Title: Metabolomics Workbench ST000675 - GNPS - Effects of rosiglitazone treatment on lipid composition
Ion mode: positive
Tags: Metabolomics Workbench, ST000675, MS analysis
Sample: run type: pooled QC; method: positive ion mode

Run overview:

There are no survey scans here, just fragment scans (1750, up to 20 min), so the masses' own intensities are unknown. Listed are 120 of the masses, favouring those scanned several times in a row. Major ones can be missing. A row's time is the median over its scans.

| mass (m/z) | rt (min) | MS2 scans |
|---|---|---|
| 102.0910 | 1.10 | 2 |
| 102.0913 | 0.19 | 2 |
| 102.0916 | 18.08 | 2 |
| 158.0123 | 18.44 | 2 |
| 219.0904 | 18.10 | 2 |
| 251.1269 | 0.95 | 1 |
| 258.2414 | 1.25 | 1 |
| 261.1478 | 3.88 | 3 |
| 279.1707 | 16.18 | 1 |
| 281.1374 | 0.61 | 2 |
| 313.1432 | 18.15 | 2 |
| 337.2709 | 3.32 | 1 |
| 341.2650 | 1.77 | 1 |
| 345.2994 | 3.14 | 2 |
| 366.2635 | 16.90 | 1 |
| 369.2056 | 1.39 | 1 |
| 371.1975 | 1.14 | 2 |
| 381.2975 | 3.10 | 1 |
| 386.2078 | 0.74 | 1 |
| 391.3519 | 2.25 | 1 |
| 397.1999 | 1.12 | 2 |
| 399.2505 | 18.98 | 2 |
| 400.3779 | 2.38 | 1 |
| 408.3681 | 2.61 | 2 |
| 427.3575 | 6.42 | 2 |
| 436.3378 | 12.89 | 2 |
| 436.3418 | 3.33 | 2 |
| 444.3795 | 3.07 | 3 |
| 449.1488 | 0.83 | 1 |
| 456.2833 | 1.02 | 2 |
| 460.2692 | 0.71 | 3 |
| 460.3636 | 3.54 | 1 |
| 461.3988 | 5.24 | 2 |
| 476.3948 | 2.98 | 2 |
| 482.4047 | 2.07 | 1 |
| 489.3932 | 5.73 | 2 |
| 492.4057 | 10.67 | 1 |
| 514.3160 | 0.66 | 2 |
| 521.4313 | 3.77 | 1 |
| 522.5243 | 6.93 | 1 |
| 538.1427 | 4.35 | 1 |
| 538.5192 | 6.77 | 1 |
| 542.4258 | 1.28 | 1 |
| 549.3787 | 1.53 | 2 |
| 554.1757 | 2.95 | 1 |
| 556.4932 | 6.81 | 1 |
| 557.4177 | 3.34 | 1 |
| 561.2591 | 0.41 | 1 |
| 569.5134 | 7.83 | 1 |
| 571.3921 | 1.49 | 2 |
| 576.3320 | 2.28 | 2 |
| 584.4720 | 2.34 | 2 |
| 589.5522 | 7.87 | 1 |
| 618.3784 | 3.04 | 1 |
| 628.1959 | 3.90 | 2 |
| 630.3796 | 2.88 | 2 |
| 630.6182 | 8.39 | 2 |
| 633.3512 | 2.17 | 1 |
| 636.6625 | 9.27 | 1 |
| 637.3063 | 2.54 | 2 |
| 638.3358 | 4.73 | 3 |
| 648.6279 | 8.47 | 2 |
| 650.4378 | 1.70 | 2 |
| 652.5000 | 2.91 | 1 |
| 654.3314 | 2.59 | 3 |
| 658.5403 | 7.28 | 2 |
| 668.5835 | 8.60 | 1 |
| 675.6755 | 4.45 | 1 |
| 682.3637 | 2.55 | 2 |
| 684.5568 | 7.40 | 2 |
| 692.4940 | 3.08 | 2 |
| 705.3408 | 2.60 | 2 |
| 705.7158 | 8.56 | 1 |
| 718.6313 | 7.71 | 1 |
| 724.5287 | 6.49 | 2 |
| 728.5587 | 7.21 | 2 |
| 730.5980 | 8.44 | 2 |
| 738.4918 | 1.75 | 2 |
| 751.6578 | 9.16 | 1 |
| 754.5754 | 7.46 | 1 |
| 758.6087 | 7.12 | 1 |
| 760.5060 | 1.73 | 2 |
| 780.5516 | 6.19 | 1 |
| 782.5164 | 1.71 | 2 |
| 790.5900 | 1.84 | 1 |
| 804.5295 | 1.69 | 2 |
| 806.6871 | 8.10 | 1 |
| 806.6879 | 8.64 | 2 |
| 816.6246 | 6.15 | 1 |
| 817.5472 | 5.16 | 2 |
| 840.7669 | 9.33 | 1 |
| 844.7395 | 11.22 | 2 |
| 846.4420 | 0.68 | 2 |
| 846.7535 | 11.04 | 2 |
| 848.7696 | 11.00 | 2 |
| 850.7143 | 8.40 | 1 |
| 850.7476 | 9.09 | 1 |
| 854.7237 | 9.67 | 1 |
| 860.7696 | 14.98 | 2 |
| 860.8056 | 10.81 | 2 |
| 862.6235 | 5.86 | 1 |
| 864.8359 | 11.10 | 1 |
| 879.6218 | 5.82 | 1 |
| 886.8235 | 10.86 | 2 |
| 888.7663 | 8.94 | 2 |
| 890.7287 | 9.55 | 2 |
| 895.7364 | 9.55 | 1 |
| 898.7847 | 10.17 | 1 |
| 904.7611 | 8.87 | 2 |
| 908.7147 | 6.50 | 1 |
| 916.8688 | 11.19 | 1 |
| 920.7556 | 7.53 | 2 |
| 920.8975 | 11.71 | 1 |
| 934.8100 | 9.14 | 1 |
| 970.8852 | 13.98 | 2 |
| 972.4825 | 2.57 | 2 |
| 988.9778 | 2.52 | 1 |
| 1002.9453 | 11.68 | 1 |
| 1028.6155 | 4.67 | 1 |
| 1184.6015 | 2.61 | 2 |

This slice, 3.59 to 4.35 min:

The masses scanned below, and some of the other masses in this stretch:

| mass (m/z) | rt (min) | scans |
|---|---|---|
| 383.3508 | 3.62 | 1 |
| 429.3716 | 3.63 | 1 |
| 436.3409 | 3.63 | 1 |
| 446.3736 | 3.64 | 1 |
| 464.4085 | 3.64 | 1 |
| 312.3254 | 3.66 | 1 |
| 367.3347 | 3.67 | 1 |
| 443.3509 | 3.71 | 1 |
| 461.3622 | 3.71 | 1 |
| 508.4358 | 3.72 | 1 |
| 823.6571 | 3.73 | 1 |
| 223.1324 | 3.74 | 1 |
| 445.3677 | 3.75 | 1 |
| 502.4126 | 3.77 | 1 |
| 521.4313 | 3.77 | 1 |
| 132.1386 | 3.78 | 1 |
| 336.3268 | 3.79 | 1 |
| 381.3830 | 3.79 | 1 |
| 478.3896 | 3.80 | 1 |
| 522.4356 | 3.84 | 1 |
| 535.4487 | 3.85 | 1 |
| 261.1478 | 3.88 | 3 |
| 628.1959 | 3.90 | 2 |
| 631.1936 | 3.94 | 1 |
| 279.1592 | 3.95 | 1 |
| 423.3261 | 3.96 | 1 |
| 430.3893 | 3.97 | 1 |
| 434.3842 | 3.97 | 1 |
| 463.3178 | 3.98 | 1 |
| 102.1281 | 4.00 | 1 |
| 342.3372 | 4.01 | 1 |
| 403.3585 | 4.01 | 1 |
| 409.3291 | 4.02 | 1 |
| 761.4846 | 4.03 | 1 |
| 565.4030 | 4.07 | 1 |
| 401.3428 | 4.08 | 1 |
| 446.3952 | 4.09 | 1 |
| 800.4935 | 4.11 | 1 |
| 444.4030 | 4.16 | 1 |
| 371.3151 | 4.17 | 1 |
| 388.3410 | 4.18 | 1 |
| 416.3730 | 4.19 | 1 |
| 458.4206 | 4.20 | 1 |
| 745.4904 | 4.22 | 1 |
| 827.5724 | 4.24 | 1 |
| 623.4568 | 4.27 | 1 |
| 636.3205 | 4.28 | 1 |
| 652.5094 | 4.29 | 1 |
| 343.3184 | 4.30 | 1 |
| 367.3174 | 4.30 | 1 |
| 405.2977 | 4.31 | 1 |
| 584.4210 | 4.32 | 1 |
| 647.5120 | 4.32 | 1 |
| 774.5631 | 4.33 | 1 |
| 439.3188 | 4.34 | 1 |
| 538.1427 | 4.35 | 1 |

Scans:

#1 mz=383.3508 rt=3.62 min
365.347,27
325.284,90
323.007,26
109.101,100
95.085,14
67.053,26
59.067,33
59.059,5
Ion formula probably C24H47O3+. This scan alone may not settle the call.

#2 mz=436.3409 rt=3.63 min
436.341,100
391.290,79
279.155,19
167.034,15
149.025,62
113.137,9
Ion formula probably C26H46NO4+. The call may need more than this one scan.

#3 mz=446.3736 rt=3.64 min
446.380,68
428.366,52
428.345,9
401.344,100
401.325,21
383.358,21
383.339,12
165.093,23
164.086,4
Ranked ion formulas (unconfirmed): C27H48N3O2+, score 0.91. The first would be C27H47N3O2 as [M+H]+.

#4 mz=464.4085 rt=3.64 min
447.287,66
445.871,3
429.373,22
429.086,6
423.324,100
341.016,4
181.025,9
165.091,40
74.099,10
Ion formula probably C29H54NO3+. This scan alone may not settle the call. Some main peaks are unassigned, so the spectrum may be mixed.

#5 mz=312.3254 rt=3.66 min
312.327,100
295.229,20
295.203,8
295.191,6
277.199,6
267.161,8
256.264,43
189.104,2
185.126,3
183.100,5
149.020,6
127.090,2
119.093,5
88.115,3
Ion formula probably C20H42NO+.

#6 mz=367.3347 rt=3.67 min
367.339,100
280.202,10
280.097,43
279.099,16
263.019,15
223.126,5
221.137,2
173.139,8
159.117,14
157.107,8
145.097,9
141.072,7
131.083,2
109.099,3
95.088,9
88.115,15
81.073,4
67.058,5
Small ions: 159.117 C12H15+, 145.097 C6H13N2O2+.

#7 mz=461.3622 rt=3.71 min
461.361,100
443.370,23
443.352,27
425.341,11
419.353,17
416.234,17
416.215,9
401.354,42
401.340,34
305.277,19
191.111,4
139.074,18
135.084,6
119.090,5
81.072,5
Ion formula probably C29H49O4+. This ion alone may not settle the call.

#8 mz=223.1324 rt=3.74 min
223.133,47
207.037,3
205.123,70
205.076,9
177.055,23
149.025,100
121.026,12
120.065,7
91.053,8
Likely formula C13H18O3 ([M+H]+, ion C13H19O3+). Some main peaks are unassigned, so the spectrum may be mixed.

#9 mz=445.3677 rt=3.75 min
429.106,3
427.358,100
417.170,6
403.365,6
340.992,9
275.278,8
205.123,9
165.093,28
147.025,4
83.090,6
Ion formula probably C29H49O3+. This scan alone may not settle the call. Estimated probability 0.79.
Assigned peaks: m/z 427.358 C29H47O2+ (H2O lost); m/z 205.123 C13H17O2+

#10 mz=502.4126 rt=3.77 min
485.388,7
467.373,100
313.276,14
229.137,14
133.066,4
Ion formula probably C28H56NO6+.
Assigned peaks: m/z 467.373 C28H51O5+ (H2O + NH3 lost); m/z 313.276 C19H37O3+

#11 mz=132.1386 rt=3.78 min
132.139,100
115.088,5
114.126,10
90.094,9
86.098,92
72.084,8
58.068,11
Ion formula probably C7H18NO+. This scan alone may not settle the call.

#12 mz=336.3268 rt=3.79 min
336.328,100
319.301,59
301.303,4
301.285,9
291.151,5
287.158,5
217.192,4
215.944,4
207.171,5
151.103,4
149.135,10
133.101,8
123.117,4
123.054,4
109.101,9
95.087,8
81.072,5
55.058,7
Composition C22H42NO+; not identified further. Estimated probability 0.98.
Assigned peaks: m/z 336.328 precursor; m/z 319.301 C22H39O+ (NH3 lost); m/z 133.101 C10H13+; m/z 123.117 C9H15+; m/z 109.101 C8H13+

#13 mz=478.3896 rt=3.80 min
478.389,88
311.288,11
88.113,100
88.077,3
Ion formula probably C29H52NO4+. Estimated probability 0.87.
Assigned peaks: m/z 478.389 precursor; m/z 88.113 C5H14N+

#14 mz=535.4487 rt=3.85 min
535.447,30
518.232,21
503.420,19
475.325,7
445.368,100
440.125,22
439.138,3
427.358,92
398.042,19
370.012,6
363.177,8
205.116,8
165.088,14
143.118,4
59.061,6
Small ions: 59.061 C2H7N2+. Ranked ion formulas (unconfirmed): C32H59N2O4+, score 0.14.

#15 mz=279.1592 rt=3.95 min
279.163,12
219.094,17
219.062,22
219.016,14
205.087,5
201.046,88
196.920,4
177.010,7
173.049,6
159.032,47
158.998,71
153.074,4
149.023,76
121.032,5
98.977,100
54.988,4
Probably not a sample metabolite as such: calcium adduct ion, CaC10H27N2O4+. Estimated probability 0.73.

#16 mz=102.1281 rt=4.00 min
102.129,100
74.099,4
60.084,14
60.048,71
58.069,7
Ion formula probably C6H16N+.

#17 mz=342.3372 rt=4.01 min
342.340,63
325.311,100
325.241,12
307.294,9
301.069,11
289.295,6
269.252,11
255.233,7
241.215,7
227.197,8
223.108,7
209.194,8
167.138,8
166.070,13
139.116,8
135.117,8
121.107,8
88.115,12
Mass differences fit NH3 to 325.311. Small ions: 135.117 C10H15+. Ranked ion formulas (unconfirmed): C21H44NO2+, score 0.32.

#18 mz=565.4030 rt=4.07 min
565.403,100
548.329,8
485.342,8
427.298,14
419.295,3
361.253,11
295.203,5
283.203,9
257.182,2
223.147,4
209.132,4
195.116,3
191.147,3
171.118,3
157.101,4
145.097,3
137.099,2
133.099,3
Composition C40H53O2+; not identified further. Estimated probability 0.96. Class: Prenol lipids.
Assigned peaks: m/z 565.403 precursor; m/z 485.342 C34H45O2+ (C6H8 lost); m/z 427.298 C31H39O+; m/z 419.295 C29H39O2+; m/z 361.253 C26H33O+; m/z 223.147 C17H19+; m/z 209.132 C16H17+; m/z 195.116 C15H15+; m/z 171.118 C13H15+; m/z 157.101 C12H13+

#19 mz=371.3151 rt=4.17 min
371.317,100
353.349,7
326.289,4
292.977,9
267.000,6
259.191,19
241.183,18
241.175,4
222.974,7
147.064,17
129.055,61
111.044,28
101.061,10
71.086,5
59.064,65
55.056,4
Composition C22H43O4+; not identified further. This scan alone may not settle the call.

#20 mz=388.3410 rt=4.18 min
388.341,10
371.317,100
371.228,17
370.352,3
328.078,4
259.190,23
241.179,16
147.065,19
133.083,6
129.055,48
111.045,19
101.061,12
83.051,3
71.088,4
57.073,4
Ion formula probably C22H46NO4+. This ion alone may not settle the call. Estimated probability 0.84.
Assigned peaks: m/z 388.341 precursor; m/z 371.317 C22H43O4+ (NH3 lost); m/z 259.190 C14H27O4+; m/z 147.065 C6H11O4+; m/z 129.055 C6H9O3+; m/z 111.045 C6H7O2+

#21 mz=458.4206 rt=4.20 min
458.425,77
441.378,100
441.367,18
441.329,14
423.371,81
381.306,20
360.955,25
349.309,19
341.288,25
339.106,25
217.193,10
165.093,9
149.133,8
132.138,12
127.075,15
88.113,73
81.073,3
Small ions: 149.133 C11H17+, 132.138 C7H18NO+, 88.113 C5H14N+.

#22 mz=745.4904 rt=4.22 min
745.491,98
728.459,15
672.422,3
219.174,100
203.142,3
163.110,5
Tentatively CC(C)(C)c1cc(Cn2c(=O)n(Cc3cc(C(C)(C)C)c(O)c(C(C)(C)C)c3)c(=O)n(Cc3cc(C(C)(C)C)c(O)c(C(C)(C)C)c3)c2=O)ccc1O (C44H61N3O6, [M+NH4]+). Estimated probability 0.67.
Assigned peaks: m/z 745.491 precursor; m/z 219.174 C15H23O+
Ranked candidates for C44H61N3O6 [M+NH4]+: CC(C)(C)c1cc(Cn2c(=O)n(Cc3cc(C(C)(C)C)c(O)c(C(C)(C)C)c3)c(=O)n(Cc3cc(C(C)(C)C)c(O)c(C(C)(C)C)c3)c2=O)ccc1O: 0.67; something else: 0.33

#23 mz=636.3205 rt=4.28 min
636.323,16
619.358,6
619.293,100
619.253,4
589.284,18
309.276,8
Ranked ion formulas (unconfirmed): C27H51NNaO14+, score 0.21.

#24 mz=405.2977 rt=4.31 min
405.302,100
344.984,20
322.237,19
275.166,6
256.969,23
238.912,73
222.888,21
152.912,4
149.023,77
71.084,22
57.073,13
Ion formula probably C25H41O4+. This scan alone may not settle the call.

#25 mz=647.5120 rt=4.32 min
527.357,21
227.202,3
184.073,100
Likely formula C35H71N2O6P ([M+H]+, ion C35H72N2O6P+). Estimated probability 0.96. Class: Sphingolipids.
Assigned peaks: m/z 184.073 C5H15NO4P+

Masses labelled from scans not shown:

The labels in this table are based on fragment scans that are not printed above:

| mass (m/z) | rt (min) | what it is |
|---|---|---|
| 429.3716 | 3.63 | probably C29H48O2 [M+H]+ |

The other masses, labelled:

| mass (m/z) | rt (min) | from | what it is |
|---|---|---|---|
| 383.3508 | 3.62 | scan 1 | tentatively C24H47O3+ |
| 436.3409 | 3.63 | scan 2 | tentatively C26H46NO4+ |
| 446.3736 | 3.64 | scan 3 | unassigned |
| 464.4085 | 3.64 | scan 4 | tentatively C29H54NO3+ (the spectrum may be mixed) |
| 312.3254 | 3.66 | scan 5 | tentatively C20H42NO+ |
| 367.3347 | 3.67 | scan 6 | unassigned |
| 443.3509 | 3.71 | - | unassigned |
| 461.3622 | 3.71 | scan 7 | tentatively C29H49O4+ |
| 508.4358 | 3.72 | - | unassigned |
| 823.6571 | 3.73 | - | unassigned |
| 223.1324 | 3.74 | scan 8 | probably C13H18O3 [M+H]+ (the spectrum may be mixed) |
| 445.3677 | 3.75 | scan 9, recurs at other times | tentatively C29H49O3+ (perhaps background, or a peak's tail) |
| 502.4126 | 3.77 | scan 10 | tentatively C28H56NO6+ |
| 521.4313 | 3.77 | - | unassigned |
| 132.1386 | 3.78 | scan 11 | tentatively C7H18NO+ |
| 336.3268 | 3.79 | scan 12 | C22H42NO+ |
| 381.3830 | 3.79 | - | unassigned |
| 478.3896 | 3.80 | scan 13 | tentatively C29H52NO4+ |
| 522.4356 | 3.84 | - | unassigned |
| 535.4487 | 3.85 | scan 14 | unassigned |
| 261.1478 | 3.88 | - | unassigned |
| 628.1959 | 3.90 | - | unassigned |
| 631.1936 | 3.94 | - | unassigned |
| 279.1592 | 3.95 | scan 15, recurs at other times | probably a calcium adduct ion (perhaps background, or a peak's tail) |
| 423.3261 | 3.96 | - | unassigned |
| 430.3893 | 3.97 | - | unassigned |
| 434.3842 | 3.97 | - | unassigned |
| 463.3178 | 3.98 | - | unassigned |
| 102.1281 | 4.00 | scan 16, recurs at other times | tentatively C6H16N+ (perhaps background, or a peak's tail) |
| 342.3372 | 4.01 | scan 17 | unassigned |
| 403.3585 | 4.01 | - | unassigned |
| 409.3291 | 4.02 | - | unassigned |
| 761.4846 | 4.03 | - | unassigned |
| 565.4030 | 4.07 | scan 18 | C40H53O2+ |
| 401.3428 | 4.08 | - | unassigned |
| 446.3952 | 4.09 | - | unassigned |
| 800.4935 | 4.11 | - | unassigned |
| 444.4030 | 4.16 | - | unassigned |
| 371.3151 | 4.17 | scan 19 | probably C22H43O4+ |
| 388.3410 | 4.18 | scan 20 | tentatively C22H46NO4+ |
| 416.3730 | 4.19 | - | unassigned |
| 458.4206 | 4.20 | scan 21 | unassigned |
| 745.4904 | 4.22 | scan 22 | tentatively CC(C)(C)c1cc(Cn2c(=O)n(Cc3cc(C(C)(C)C)c(O)c(C(C)(C)C)c3)c(=O)n(Cc3cc(C(C)(C)C)c(O)c(C(C)(C)C)c3)c2=O)ccc1O, C44H61N3O6 [M+NH4]+, usually a lab contaminant |
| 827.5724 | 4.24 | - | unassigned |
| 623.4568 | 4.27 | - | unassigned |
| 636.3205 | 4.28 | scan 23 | unassigned |
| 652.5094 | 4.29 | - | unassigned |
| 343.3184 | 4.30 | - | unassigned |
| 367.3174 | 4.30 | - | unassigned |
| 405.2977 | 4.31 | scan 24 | tentatively C25H41O4+ |
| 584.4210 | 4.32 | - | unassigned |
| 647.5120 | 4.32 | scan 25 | probably C35H71N2O6P [M+H]+ |
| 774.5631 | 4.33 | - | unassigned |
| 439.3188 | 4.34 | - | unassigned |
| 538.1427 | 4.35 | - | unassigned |